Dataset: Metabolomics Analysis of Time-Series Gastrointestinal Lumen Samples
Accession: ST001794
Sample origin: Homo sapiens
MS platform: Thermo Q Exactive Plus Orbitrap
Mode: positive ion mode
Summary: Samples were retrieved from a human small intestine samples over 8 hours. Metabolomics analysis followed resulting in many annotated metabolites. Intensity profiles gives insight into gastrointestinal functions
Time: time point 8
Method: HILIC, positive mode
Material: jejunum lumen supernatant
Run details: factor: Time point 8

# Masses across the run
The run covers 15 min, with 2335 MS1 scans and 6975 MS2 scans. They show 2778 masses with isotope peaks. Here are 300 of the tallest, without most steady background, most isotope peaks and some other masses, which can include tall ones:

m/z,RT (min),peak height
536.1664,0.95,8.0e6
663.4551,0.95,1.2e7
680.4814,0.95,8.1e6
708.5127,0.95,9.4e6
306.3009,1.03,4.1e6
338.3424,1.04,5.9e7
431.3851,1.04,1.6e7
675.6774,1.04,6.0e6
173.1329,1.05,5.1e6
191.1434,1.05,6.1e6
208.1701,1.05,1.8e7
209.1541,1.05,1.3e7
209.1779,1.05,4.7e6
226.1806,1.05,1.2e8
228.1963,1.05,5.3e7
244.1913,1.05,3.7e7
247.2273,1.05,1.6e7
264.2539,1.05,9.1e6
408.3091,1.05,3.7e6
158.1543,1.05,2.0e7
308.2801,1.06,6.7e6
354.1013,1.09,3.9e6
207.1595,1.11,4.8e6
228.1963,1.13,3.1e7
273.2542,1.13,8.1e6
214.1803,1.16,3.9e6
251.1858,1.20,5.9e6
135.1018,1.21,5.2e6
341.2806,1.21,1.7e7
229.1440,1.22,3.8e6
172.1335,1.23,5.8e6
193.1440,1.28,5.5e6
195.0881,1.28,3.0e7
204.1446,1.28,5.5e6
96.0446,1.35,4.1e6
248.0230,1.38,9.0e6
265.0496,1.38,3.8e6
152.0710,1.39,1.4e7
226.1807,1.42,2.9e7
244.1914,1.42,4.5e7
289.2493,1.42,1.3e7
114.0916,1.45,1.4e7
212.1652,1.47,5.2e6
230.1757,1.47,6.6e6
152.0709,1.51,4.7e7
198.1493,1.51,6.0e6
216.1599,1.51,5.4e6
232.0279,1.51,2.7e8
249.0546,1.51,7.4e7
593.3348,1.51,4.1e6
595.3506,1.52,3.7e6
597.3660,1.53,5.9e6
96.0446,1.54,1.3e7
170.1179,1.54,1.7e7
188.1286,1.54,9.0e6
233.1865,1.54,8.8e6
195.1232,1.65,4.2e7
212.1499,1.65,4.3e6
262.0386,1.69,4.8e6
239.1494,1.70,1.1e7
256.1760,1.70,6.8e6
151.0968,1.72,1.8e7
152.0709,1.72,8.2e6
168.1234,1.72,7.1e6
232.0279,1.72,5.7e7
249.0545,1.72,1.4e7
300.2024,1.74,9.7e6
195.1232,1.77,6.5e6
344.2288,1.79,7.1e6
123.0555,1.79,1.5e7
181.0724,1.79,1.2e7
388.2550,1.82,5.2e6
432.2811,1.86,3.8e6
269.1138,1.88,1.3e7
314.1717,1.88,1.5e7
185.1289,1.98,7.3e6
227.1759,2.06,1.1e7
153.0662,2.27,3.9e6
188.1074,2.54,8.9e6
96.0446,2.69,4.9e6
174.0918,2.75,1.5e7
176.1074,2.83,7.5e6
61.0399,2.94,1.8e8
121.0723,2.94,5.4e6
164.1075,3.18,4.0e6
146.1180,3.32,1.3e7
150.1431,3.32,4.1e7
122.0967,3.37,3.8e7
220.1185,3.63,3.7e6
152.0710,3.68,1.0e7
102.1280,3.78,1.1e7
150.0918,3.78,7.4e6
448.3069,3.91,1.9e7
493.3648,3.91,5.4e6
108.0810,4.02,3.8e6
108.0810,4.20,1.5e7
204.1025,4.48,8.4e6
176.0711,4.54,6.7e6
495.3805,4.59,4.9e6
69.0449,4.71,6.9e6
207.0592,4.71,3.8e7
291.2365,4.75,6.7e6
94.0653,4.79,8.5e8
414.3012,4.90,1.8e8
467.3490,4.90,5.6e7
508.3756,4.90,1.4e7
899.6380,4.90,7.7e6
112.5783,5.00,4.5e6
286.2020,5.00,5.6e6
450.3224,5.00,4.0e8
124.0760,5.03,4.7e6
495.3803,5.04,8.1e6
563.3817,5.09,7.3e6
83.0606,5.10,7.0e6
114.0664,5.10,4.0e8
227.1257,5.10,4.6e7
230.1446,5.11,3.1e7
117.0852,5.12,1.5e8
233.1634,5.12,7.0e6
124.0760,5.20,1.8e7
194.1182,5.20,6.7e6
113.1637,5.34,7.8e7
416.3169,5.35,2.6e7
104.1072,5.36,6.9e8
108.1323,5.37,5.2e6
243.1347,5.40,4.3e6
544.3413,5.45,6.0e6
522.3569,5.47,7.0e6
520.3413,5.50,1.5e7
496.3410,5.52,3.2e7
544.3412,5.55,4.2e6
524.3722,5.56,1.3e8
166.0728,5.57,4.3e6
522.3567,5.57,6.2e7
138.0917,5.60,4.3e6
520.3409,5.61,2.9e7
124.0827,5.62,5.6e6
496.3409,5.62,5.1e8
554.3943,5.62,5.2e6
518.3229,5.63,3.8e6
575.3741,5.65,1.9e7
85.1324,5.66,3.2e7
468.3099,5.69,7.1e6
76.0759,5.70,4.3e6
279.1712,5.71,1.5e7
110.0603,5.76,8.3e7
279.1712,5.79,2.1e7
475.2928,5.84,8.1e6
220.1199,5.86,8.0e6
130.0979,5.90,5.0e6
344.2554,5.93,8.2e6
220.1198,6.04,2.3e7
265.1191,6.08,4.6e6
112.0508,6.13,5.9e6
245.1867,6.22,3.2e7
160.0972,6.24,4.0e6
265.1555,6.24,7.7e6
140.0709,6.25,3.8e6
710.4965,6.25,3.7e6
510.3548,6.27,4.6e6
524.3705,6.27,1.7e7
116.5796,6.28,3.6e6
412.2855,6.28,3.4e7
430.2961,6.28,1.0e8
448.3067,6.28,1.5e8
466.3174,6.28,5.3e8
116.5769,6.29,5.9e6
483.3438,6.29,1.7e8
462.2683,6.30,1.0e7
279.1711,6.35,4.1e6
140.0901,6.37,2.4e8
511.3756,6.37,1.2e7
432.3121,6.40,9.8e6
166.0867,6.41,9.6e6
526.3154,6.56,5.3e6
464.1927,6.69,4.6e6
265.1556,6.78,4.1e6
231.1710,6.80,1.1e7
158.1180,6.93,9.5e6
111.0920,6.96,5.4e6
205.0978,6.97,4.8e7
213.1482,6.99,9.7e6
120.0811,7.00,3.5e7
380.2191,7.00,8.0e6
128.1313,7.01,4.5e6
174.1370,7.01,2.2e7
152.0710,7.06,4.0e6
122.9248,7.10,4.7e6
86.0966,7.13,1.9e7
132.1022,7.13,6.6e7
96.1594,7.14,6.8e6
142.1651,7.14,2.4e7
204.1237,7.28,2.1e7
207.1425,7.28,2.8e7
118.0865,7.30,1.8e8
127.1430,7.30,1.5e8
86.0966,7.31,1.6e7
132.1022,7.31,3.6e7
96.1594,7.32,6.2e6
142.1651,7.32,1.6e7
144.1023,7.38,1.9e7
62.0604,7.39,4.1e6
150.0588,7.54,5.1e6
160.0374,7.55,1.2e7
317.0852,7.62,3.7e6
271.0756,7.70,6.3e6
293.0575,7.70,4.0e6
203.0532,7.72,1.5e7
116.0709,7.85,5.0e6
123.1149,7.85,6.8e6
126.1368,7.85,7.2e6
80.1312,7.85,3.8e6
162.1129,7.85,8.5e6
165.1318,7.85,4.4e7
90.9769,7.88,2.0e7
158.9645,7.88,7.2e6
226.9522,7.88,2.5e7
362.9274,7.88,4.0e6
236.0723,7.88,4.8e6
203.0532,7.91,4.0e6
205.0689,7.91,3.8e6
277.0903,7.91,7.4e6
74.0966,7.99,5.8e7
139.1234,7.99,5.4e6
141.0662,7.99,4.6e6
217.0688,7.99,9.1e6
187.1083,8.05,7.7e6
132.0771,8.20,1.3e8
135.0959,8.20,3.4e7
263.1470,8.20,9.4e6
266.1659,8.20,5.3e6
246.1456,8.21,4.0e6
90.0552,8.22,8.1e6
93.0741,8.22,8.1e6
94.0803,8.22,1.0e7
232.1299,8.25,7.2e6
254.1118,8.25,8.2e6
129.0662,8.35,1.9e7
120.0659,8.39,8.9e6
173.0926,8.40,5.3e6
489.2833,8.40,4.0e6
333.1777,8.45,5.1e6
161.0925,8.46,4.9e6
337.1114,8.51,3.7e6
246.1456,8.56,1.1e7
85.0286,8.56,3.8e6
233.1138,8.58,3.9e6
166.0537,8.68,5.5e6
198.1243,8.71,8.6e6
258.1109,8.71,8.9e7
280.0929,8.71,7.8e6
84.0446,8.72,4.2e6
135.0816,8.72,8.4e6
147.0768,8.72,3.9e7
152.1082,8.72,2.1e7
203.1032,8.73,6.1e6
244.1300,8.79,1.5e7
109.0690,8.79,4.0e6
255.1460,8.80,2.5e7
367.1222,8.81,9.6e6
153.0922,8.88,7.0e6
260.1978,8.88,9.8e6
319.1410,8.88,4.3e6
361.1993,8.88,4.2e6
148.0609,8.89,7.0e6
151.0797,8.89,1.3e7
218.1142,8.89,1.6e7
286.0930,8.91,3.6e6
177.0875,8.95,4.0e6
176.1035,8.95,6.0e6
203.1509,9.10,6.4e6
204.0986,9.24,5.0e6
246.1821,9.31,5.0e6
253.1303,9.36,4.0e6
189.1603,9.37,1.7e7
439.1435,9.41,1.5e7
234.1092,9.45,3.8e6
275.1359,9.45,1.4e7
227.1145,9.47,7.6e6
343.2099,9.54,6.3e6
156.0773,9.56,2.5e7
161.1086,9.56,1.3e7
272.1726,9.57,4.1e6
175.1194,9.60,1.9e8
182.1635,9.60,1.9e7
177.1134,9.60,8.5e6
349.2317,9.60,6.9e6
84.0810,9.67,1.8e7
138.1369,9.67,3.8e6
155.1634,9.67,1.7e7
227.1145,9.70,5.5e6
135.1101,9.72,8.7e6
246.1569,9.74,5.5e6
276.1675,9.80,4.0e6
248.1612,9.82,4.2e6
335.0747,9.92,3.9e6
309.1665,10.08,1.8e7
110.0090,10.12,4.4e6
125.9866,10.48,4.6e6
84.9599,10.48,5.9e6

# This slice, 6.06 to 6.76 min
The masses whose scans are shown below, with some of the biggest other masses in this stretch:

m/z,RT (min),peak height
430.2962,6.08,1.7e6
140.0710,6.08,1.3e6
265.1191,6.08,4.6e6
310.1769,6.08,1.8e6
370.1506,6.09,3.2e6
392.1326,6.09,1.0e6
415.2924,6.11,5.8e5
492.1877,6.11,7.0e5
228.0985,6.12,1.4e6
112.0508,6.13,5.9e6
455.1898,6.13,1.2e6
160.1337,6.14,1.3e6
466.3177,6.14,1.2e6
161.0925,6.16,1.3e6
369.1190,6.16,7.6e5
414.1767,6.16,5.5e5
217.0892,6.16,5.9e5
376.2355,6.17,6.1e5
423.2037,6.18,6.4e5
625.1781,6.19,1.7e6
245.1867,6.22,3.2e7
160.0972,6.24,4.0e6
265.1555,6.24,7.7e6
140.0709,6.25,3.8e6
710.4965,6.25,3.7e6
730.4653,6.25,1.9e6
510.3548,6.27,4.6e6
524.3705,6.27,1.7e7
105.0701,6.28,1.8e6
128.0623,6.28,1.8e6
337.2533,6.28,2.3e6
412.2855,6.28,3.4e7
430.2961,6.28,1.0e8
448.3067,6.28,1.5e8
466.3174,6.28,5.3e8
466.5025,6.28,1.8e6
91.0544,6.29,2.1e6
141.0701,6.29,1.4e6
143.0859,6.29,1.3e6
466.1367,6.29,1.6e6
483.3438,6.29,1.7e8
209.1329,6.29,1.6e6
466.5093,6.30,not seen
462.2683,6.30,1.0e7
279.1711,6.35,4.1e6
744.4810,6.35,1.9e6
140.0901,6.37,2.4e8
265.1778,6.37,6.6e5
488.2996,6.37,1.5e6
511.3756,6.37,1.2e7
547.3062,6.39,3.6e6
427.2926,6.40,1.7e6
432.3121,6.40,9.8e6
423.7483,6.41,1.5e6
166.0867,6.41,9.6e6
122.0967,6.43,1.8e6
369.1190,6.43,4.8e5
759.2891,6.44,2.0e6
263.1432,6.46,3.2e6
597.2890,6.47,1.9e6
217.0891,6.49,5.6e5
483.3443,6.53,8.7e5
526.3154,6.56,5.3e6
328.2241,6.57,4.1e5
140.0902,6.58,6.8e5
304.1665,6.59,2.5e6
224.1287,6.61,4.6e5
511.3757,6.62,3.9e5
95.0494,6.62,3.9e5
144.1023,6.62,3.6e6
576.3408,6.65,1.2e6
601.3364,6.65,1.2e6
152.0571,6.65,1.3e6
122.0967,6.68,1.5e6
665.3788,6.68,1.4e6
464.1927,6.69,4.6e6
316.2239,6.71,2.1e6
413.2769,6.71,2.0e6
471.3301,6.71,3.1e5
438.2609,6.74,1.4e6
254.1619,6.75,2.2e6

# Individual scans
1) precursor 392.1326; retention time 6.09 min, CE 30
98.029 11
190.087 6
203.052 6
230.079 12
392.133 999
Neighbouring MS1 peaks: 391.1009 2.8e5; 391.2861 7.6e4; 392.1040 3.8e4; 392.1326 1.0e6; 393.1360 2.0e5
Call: C17H23NNaO8+; most likely C17H23NO8 as [M+Na]+. No structure assigned.
Peaks:
190.087 C11H12NO2+
203.052 C6H12NaO6+
230.079 C11H13NNaO3+
392.133 C17H23NNaO8+ precursor

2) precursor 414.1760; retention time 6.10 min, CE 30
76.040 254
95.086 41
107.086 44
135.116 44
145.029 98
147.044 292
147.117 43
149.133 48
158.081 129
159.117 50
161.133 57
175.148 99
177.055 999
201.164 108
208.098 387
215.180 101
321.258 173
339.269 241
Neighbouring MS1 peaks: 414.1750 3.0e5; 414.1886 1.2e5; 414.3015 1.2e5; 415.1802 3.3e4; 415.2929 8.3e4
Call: Ion formula probably C19H28NO9+. A better scan would help confirm this.
Peaks:
95.086 C7H11+
107.086 C8H11+
135.116 C10H15+
145.029 C9H5O2+
147.044 C9H7O2+
147.117 C11H15+
149.133 C11H17+
158.081 C7H12NO3+
159.117 C12H15+
161.133 C12H17+
175.148 C13H19+
177.055 C10H9O3+
201.164 C15H21+
208.098 C11H14NO3+
215.180 C16H23+

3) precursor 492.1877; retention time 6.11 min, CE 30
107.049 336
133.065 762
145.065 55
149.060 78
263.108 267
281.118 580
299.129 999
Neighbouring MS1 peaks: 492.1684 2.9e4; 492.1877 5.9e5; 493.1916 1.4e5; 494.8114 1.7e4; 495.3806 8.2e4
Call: [M+NH4]+ of C24H26O10; a weak lead is Enterolactone 3''-glucuronide, O=C1OCC(Cc2cccc(OC3OC(C(=O)O)C(O)C(O)C3O)c2)C1Cc1cccc(O)c1 or something close to it. Likely class: Lignan glycosides.
Peaks:
107.049 C7H7O+
133.065 C9H9O+
145.065 C10H9O+
149.060 C9H9O2+
263.108 C18H15O2+
281.118 C18H17O3+
299.129 C18H19O4+
Ranked candidates for C24H26O10 [M+NH4]+:
Enterolactone 3''-glucuronide, O=C1OCC(Cc2cccc(OC3OC(C(=O)O)C(O)C(O)C3O)c2)C1Cc1cccc(O)c1, p=0.26
Enterolactone 3'-glucuronide, O=C1OCC(Cc2cccc(O)c2)C1Cc1cccc(OC2OC(C(=O)O)C(O)C(O)C2O)c1, p=0.24
none of these, p=0.50

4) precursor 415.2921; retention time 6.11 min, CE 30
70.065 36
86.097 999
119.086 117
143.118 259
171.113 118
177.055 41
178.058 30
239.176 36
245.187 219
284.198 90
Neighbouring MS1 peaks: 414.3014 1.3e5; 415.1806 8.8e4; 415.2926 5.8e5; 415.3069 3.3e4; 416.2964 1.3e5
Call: [M+H]+ of C20H38N4O5; a weak lead is CC(C)CC(NC(=O)C(CC(C)C)NC(=O)C(NC(=O)C(C)N)C(C)C)C(=O)O or something close to it. Likely class: Polypeptides.
Peaks:
86.097 C5H12N+
119.086 C9H11+
143.118 C7H15N2O+
171.113 C8H15N2O2+
177.055 C10H9O3+
245.187 C12H25N2O3+
284.198 C14H26N3O3+

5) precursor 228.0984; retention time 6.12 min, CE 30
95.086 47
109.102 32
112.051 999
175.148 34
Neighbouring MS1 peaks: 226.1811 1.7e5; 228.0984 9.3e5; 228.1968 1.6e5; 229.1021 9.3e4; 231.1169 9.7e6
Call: [M+H]+ of C9H13N3O4, probably Deoxycytidine, N=c1ccn(C2CC(O)C(CO)O2)c(O)n1. Likely class: Pyrimidine nucleosides.
Peaks:
95.086 C7H11+
112.051 C4H6N3O+ from *n1ccc(=N)nc1O
Ranked candidates for C9H13N3O4 [M+H]+:
Deoxycytidine, N=c1ccn(C2CC(O)C(CO)O2)c(O)n1, p=0.81
none of these, p=0.19

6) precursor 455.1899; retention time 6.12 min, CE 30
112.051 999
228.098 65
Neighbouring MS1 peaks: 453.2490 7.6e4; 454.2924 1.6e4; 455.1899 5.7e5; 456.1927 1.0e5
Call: Comes out with scan 5, and together they fit one molecule, C9H13N3O4, as [M+H]+ there and [2M+H]+ here. So this ion is probably C18H27N6O8+.
Peaks:
112.051 C4H6N3O+
228.098 C9H14N3O4+

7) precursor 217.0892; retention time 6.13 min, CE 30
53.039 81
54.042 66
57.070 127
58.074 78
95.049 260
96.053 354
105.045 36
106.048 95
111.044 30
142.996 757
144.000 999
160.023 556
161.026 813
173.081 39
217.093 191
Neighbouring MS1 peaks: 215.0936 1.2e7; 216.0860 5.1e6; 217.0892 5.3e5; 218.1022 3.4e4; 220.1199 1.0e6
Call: Reads as magnesium adduct ion (MgC4H16N3O4Na+).

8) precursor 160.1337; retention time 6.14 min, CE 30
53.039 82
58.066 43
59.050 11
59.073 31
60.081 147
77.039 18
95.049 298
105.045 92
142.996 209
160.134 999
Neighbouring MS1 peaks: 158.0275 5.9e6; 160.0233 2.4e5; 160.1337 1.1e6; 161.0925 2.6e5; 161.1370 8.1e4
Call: Composition C8H18NO2+; not identified further.

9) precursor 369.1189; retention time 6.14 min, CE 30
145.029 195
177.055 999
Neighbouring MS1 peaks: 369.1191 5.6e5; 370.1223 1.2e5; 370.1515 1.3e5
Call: Likely 3-O-Feruloylquinic acid, COc1cc(C=CC(=O)OC2CC(O)(C(=O)O)CC(O)C2O)ccc1O or a close isomer (C17H20O9, [M+H]+).
Peaks:
145.029 C9H5O2+
177.055 C10H9O3+
Ranked candidates for C17H20O9 [M+H]+:
3-O-Feruloylquinic acid, COc1cc(C=CC(=O)OC2CC(O)(C(=O)O)CC(O)C2O)ccc1O, p=0.21
none of these, p=0.79

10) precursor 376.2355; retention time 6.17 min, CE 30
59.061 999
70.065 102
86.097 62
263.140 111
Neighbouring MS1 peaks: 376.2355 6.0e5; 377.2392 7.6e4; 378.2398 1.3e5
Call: Candidate ion formulas, none certain: C19H30N5O3+, score 0.77. The first would be C19H29N5O3 as [M+H]+. Assuming C19H30N5O3+: peaks explained: 263.140 C14H19N2O3+, 86.097 C5H12N+, 70.065 C4H8N+, 59.061 C2H7N2+.

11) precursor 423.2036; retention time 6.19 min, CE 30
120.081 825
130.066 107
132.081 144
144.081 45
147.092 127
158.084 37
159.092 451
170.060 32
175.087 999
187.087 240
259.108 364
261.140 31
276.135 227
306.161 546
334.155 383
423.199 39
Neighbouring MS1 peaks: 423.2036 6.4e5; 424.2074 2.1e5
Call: Likely Phe-Trp-Ala, CC(NC(=O)C(Cc1c[nH]c2ccccc12)NC(=O)C(N)Cc1ccccc1)C(=O)O or a close isomer (C23H26N4O4, [M+H]+). Likely class: Carboxylic acids and derivatives.
Peaks:
120.081 C8H10N+
130.066 C9H8N+
132.081 C9H10N+
144.081 C10H10N+
147.092 C9H11N2+
159.092 C10H11N2+
175.087 C10H11N2O+
187.087 C11H11N2O+
259.108 C14H15N2O3+
276.135 C14H18N3O3+
306.161 C19H20N3O+
334.155 C20H20N3O2+
423.199 C23H27N4O4+ precursor

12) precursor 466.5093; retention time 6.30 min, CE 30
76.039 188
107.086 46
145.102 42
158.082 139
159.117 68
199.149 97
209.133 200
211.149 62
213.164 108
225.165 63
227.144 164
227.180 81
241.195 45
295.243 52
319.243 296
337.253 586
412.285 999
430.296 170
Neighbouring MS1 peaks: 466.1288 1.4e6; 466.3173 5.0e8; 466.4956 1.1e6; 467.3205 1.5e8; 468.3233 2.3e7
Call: By mass alone: 159.117 C12H15+, 158.082 C7H12NO3+, 76.039 C2H6NO2+.

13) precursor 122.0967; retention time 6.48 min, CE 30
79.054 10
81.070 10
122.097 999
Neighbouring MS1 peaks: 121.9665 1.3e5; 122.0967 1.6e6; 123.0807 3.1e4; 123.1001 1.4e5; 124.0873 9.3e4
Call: Composition C8H12N+; not identified further. A better scan would help confirm this.
Peaks:
79.054 C6H7+
81.070 C6H9+
122.097 C8H12N+ precursor

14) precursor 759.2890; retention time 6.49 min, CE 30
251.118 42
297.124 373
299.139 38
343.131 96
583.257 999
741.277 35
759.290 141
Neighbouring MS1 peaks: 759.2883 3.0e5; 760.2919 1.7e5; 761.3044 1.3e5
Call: Ion formula probably C39H43N4O12+. Likely class: Tetrapyrroles and derivatives. A better scan would help confirm this.
Peaks:
251.118 C16H15N2O+
297.124 C17H17N2O3+
343.131 C18H19N2O5+
583.257 C33H35N4O6+
759.290 C39H43N4O12+ precursor

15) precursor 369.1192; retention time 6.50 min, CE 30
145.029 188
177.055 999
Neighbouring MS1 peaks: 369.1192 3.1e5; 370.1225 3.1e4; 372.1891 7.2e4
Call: Likely 3-O-Feruloylquinic acid, COc1cc(C=CC(=O)OC2CC(O)(C(=O)O)CC(O)C2O)ccc1O or a close isomer (C17H20O9, [M+H]+).
Peaks:
145.029 C9H5O2+
177.055 C10H9O3+
Ranked candidates for C17H20O9 [M+H]+:
3-O-Feruloylquinic acid, COc1cc(C=CC(=O)OC2CC(O)(C(=O)O)CC(O)C2O)ccc1O, p=0.48
4-Feruloylquinic acid, COc1cc(C=CC(=O)OC2C(O)CC(O)(C(=O)O)CC2O)ccc1O, p=0.04
COc1cc(C=CC(=O)OC2CC(O)(OC=O)CC(O)C2O)ccc1O, p=0.04
none of these, p=0.44

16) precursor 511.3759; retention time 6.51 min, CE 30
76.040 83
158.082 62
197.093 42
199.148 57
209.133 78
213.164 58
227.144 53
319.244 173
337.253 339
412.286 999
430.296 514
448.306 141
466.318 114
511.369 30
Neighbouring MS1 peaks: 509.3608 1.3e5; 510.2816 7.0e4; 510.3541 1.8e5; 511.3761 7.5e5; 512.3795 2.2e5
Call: C28H51N2O6+; most likely C28H47NO6 as [M+NH4]+. No structure assigned. Likely class: Steroids and steroid derivatives.
Peaks:
76.040 C2H6NO2+
158.082 C7H12NO3+
197.093 C9H13N2O3+
199.148 C15H19+
209.133 C16H17+
213.164 C16H21+
227.144 C16H19O+
412.286 C26H38NO3+
430.296 C26H40NO4+
448.306 C26H42NO5+
466.318 C26H44NO6+
511.369 C28H51N2O6+ precursor

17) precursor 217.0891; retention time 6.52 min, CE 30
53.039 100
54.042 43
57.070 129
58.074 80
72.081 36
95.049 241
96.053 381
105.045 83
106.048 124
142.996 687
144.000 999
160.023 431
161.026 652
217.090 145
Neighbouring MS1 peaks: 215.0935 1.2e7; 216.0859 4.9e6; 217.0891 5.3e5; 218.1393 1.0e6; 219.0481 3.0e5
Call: Reads as magnesium adduct ion (MgC4H16N3O4Na+).

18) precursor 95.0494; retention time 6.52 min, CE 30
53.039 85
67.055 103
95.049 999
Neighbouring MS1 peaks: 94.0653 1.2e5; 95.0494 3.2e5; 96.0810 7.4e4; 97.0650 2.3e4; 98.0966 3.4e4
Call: C6H7O+; most likely C6H6O as [M+H]+. No structure assigned.
Peaks:
53.039 C4H5+
67.055 C5H7+
95.049 C6H7O+ precursor
Ranked candidates for C6H6O [M+H]+:
Phenol, Oc1ccccc1, p=0.41
bicyclo[2.2.0]hex-5-en-2-one, O=C1CC2C=CC12, p=0.04
none of these, p=0.55

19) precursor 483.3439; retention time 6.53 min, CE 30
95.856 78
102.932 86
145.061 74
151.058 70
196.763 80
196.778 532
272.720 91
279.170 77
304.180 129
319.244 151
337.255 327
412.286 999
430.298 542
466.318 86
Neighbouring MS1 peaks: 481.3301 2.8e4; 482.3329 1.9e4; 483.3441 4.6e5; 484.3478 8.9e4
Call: Likely glycocholic acid, CC(CCC(=O)NCC(=O)O)C1CCC2C3C(O)CC4CC(O)CCC4(C)C3CC(O)C12C or a close isomer (C26H43NO6, [M+NH4]+).

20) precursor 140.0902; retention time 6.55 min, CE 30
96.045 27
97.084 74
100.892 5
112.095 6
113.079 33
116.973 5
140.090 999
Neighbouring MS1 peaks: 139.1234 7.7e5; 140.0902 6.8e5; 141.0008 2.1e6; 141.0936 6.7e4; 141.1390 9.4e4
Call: Mass differences fit HCN to 113.079, HNCO to 97.084.

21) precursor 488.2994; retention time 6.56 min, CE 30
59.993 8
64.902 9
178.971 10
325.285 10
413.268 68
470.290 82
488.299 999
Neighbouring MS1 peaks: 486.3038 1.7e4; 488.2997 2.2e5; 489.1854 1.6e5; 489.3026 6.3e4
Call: C26H43NNaO6+; most likely C26H43NO6 as [M+Na]+. No structure assigned. Likely class: Steroids and steroid derivatives.
Peaks:
413.268 C24H38NaO4+
470.290 C26H41NNaO5+
488.299 C26H43NNaO6+ precursor
Ranked candidates for C26H43NO6 [M+Na]+:
CC(CCC(=O)NCC(=O)O)C1CCC2C3(O)CCC4CC(O)CCC4(C)C3CC(O)C12C, p=0.17
CC(CCC(=O)NCC(=O)O)C1CCC2C3CC(O)C4CC(O)CCC4(C)C3CC(O)C12C, p=0.14
glycocholic acid, CC(CCC(=O)NCC(=O)O)C1CCC2C3C(O)CC4CC(O)CCC4(C)C3CC(O)C12C, p=0.13
none of these, p=0.56

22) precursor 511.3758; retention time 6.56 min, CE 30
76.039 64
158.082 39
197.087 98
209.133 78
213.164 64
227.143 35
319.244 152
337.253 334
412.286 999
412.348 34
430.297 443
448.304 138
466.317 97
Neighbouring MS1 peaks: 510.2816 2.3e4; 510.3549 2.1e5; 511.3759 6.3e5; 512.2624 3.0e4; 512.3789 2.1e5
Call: C28H51N2O6+; most likely C28H47NO6 as [M+NH4]+. No structure assigned. Likely class: Steroids and steroid derivatives.
Peaks:
76.039 C2H6NO2+
209.133 C16H17+
213.164 C16H21+
412.286 C26H38NO3+
430.297 C26H40NO4+
466.317 C26H44NO6+

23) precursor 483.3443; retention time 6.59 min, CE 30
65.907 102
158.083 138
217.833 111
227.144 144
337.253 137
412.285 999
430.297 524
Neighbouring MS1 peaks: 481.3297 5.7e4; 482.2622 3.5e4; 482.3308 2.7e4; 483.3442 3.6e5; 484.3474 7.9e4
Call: Tentatively glycocholic acid, CC(CCC(=O)NCC(=O)O)C1CCC2C3C(O)CC4CC(O)CCC4(C)C3CC(O)C12C (C26H43NO6, [M+NH4]+). Likely class: Steroids and steroid derivatives.
Peaks:
227.144 C16H19O+
337.253 C24H33O+
412.285 C26H38NO3+
430.297 C26H40NO4+
Ranked candidates for C26H43NO6 [M+NH4]+:
glycocholic acid, CC(CCC(=O)NCC(=O)O)C1CCC2C3C(O)CC4CC(O)CCC4(C)C3CC(O)C12C, p=0.58
none of these, p=0.42

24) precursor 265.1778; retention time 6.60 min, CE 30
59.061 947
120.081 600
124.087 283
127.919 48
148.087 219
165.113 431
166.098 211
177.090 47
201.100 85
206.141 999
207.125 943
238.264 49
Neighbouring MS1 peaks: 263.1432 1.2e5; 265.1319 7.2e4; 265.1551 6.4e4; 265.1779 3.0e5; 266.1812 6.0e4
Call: Candidate ion formulas, none certain: C12H21N6O+, score 0.61. The first would be C12H20N6O as [M+H]+. Assuming C12H21N6O+: fragments: 207.125 C10H15N4O+, 206.141 C10H16N5+, 166.098 C8H12N3O+, 165.113 C8H13N4+, 148.087 C8H10N3+, 124.087 C6H10N3+, 120.081 C8H10N+, 59.061 C2H7N2+.

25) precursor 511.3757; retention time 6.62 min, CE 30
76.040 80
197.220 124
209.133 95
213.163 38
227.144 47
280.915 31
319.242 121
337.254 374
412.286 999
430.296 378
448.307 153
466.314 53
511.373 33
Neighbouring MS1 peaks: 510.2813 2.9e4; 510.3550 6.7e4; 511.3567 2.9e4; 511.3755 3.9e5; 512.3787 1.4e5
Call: C28H51N2O6+; most likely C28H47NO6 as [M+NH4]+. No structure assigned. Likely class: Steroids and steroid derivatives.
Peaks:
76.040 C2H6NO2+
209.133 C16H17+
227.144 C16H19O+
412.286 C26H38NO3+
430.296 C26H40NO4+
448.307 C26H42NO5+
511.373 C28H51N2O6+ precursor

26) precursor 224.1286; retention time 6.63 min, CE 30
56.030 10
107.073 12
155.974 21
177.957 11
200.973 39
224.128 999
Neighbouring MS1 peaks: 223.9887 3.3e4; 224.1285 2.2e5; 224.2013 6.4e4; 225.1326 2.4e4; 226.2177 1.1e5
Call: Ion formula probably C12H18NO3+.

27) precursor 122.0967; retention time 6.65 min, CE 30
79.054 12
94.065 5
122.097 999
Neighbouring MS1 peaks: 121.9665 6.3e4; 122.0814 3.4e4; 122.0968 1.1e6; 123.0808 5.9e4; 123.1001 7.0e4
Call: Composition C8H12N+; not identified further. A better scan would help confirm this.
Peaks:
79.054 C6H7+
94.065 C6H8N+
122.097 C8H12N+ precursor
Ranked candidates for C8H11N [M+H]+:
2-(cyclohexen-1-yl)acetonitrile, N#CCC1=CCCCC1, p=0.24
none of these, p=0.76

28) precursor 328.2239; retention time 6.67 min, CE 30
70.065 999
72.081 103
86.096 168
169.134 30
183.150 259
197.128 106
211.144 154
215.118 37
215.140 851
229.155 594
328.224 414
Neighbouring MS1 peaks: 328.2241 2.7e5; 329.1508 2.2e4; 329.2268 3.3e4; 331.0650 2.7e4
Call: [M+H]+ of C16H29N3O4; a weak lead is Diprotin B, CC(C)CC(NC(=O)C1CCCN1C(=O)C(N)C(C)C)C(=O)O or something close to it. Likely class: Carboxylic acids and derivatives.
Peaks:
70.065 C4H8N+
72.081 C4H10N+
86.096 C5H12N+
183.150 C10H19N2O+
211.144 C11H19N2O2+
215.140 C10H19N2O3+
229.155 C11H21N2O3+
328.224 C16H30N3O4+ precursor
Ranked candidates for C16H29N3O4 [M+H]+:
Diprotin B, CC(C)CC(NC(=O)C1CCCN1C(=O)C(N)C(C)C)C(=O)O, p=0.30
CCC(C)C(NC(=O)C1CCCN1C(=O)C(N)C(C)C)C(=O)O, p=0.11
none of these, p=0.59

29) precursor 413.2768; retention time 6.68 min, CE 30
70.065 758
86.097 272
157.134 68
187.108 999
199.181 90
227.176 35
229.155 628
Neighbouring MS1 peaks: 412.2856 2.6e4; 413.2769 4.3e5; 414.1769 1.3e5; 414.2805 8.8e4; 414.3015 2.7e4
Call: [M+H]+ of C20H36N4O5; a weak lead is CCC(C)C(NC(=O)C(N)CC(C)C)C(=O)N1CCCC1C(=O)NC(C)C(=O)O or something close to it. Likely class: Polypeptides.
Peaks:
70.065 C4H8N+
86.097 C5H12N+
157.134 C8H17N2O+
187.108 C8H15N2O3+
199.181 C11H23N2O+
229.155 C11H21N2O3+

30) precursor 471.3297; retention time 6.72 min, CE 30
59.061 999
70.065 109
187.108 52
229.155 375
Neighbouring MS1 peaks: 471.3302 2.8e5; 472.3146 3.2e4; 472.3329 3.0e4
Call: By mass alone: 70.065 C4H8N+, 59.061 C2H7N2+.

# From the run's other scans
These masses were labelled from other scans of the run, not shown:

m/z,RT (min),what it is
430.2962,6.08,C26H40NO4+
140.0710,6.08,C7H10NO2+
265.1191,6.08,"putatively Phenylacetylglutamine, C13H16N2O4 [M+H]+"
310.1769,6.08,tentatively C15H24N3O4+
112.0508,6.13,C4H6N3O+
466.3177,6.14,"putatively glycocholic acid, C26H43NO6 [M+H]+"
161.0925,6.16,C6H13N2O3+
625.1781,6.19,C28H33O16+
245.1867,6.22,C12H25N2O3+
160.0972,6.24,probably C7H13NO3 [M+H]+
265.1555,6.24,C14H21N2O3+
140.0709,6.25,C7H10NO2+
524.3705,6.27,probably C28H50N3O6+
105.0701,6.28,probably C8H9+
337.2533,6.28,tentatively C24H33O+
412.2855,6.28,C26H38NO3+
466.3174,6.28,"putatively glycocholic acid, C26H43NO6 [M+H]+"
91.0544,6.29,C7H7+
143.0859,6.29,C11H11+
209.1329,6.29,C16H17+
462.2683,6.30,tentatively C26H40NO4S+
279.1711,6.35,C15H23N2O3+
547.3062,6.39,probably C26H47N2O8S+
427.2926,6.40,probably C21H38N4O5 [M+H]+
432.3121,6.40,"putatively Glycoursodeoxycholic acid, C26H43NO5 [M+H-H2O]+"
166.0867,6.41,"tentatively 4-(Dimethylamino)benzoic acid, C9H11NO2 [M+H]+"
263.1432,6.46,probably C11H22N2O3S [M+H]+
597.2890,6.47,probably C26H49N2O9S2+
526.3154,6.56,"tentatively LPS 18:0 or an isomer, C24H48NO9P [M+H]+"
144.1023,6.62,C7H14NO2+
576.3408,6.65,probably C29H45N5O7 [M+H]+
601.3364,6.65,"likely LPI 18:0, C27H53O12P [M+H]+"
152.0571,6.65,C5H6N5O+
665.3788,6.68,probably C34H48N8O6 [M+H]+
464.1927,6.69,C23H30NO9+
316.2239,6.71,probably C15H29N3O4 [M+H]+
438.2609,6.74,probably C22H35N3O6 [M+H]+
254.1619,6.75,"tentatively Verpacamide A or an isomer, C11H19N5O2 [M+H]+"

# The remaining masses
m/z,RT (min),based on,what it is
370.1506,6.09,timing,probably [M+H]+ of the molecule that gives 392.1326 (C17H23NO8)
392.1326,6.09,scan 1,probably C17H23NO8 [M+Na]+
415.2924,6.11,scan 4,"tentatively CC(C)CC(NC(=O)C(CC(C)C)NC(=O)C(NC(=O)C(C)N)C(C)C)C(=O)O or an isomer, C20H38N4O5 [M+H]+"
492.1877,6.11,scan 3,"tentatively Enterolactone 3''-glucuronide or an isomer, C24H26O10 [M+NH4]+"
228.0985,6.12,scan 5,"likely Deoxycytidine, C9H13N3O4 [M+H]+"
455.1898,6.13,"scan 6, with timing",probably [2M+H]+ of the molecule that gives 228.0985 (likely Deoxycytidine)
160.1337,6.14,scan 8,probably C8H18NO2+
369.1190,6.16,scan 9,"likely 3-O-Feruloylquinic acid or an isomer, C17H20O9 [M+H]+"
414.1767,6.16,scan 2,tentatively C19H28NO9+
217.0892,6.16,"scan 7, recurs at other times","probably a magnesium adduct ion (perhaps background, or a peak's tail)"
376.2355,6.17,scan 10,no label
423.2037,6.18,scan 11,"likely Phe-Trp-Ala or an isomer, C23H26N4O4 [M+H]+"
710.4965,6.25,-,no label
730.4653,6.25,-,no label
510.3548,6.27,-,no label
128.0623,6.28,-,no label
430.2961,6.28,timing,probably [M+H-2H2O]+ of the molecule that gives 466.3174 (putatively glycocholic acid)
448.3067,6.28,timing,probably [M+H-H2O]+ of the molecule that gives 466.3174 (putatively glycocholic acid)
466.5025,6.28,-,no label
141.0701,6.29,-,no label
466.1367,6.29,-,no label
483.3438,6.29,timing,probably [M+NH4]+ of the molecule that gives 466.3174 (putatively glycocholic acid)
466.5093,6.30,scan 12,no label
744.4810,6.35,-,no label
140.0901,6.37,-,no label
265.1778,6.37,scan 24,no label
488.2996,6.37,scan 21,probably C26H43NO6 [M+Na]+
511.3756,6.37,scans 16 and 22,probably C28H47NO6 [M+NH4]+
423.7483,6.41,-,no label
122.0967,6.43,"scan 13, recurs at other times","probably C8H12N+ (perhaps background, or a peak's tail)"
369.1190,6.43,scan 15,"likely 3-O-Feruloylquinic acid or an isomer, C17H20O9 [M+H]+"
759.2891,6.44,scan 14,tentatively C39H43N4O12+
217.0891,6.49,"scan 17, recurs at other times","probably a magnesium adduct ion (perhaps background, or a peak's tail)"
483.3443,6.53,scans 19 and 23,"likely glycocholic acid or an isomer, C26H43NO6 [M+NH4]+"
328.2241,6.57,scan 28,"tentatively Diprotin B or an isomer, C16H29N3O4 [M+H]+"
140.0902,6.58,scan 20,no label
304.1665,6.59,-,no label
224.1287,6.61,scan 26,tentatively C12H18NO3+
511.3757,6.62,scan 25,probably C28H47NO6 [M+NH4]+
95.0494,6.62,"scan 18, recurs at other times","probably C6H6O [M+H]+ (perhaps background, or a peak's tail)"
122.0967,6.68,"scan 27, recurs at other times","probably C8H12N+ (perhaps background, or a peak's tail)"
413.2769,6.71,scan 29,"tentatively CCC(C)C(NC(=O)C(N)CC(C)C)C(=O)N1CCCC1C(=O)NC(C)C(=O)O or an isomer, C20H36N4O5 [M+H]+"
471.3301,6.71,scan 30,no label

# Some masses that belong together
- At 6.09 min, 2 masses probably come from one molecule, C17H23NO8: 392.1326 [M+Na]+ and 370.1506 [M+H]+.
- At 6.12 min, 2 masses probably come from one molecule, likely Deoxycytidine (C9H13N3O4): 228.0985 [M+H]+ and 455.1898 [2M+H]+.
- At 6.28 min, 4 masses probably come from one molecule, putatively glycocholic acid (C26H43NO6): 466.3174 [M+H]+, 483.3438 [M+NH4]+, 448.3067 [M+H-H2O]+ and 430.2961 [M+H-2H2O]+.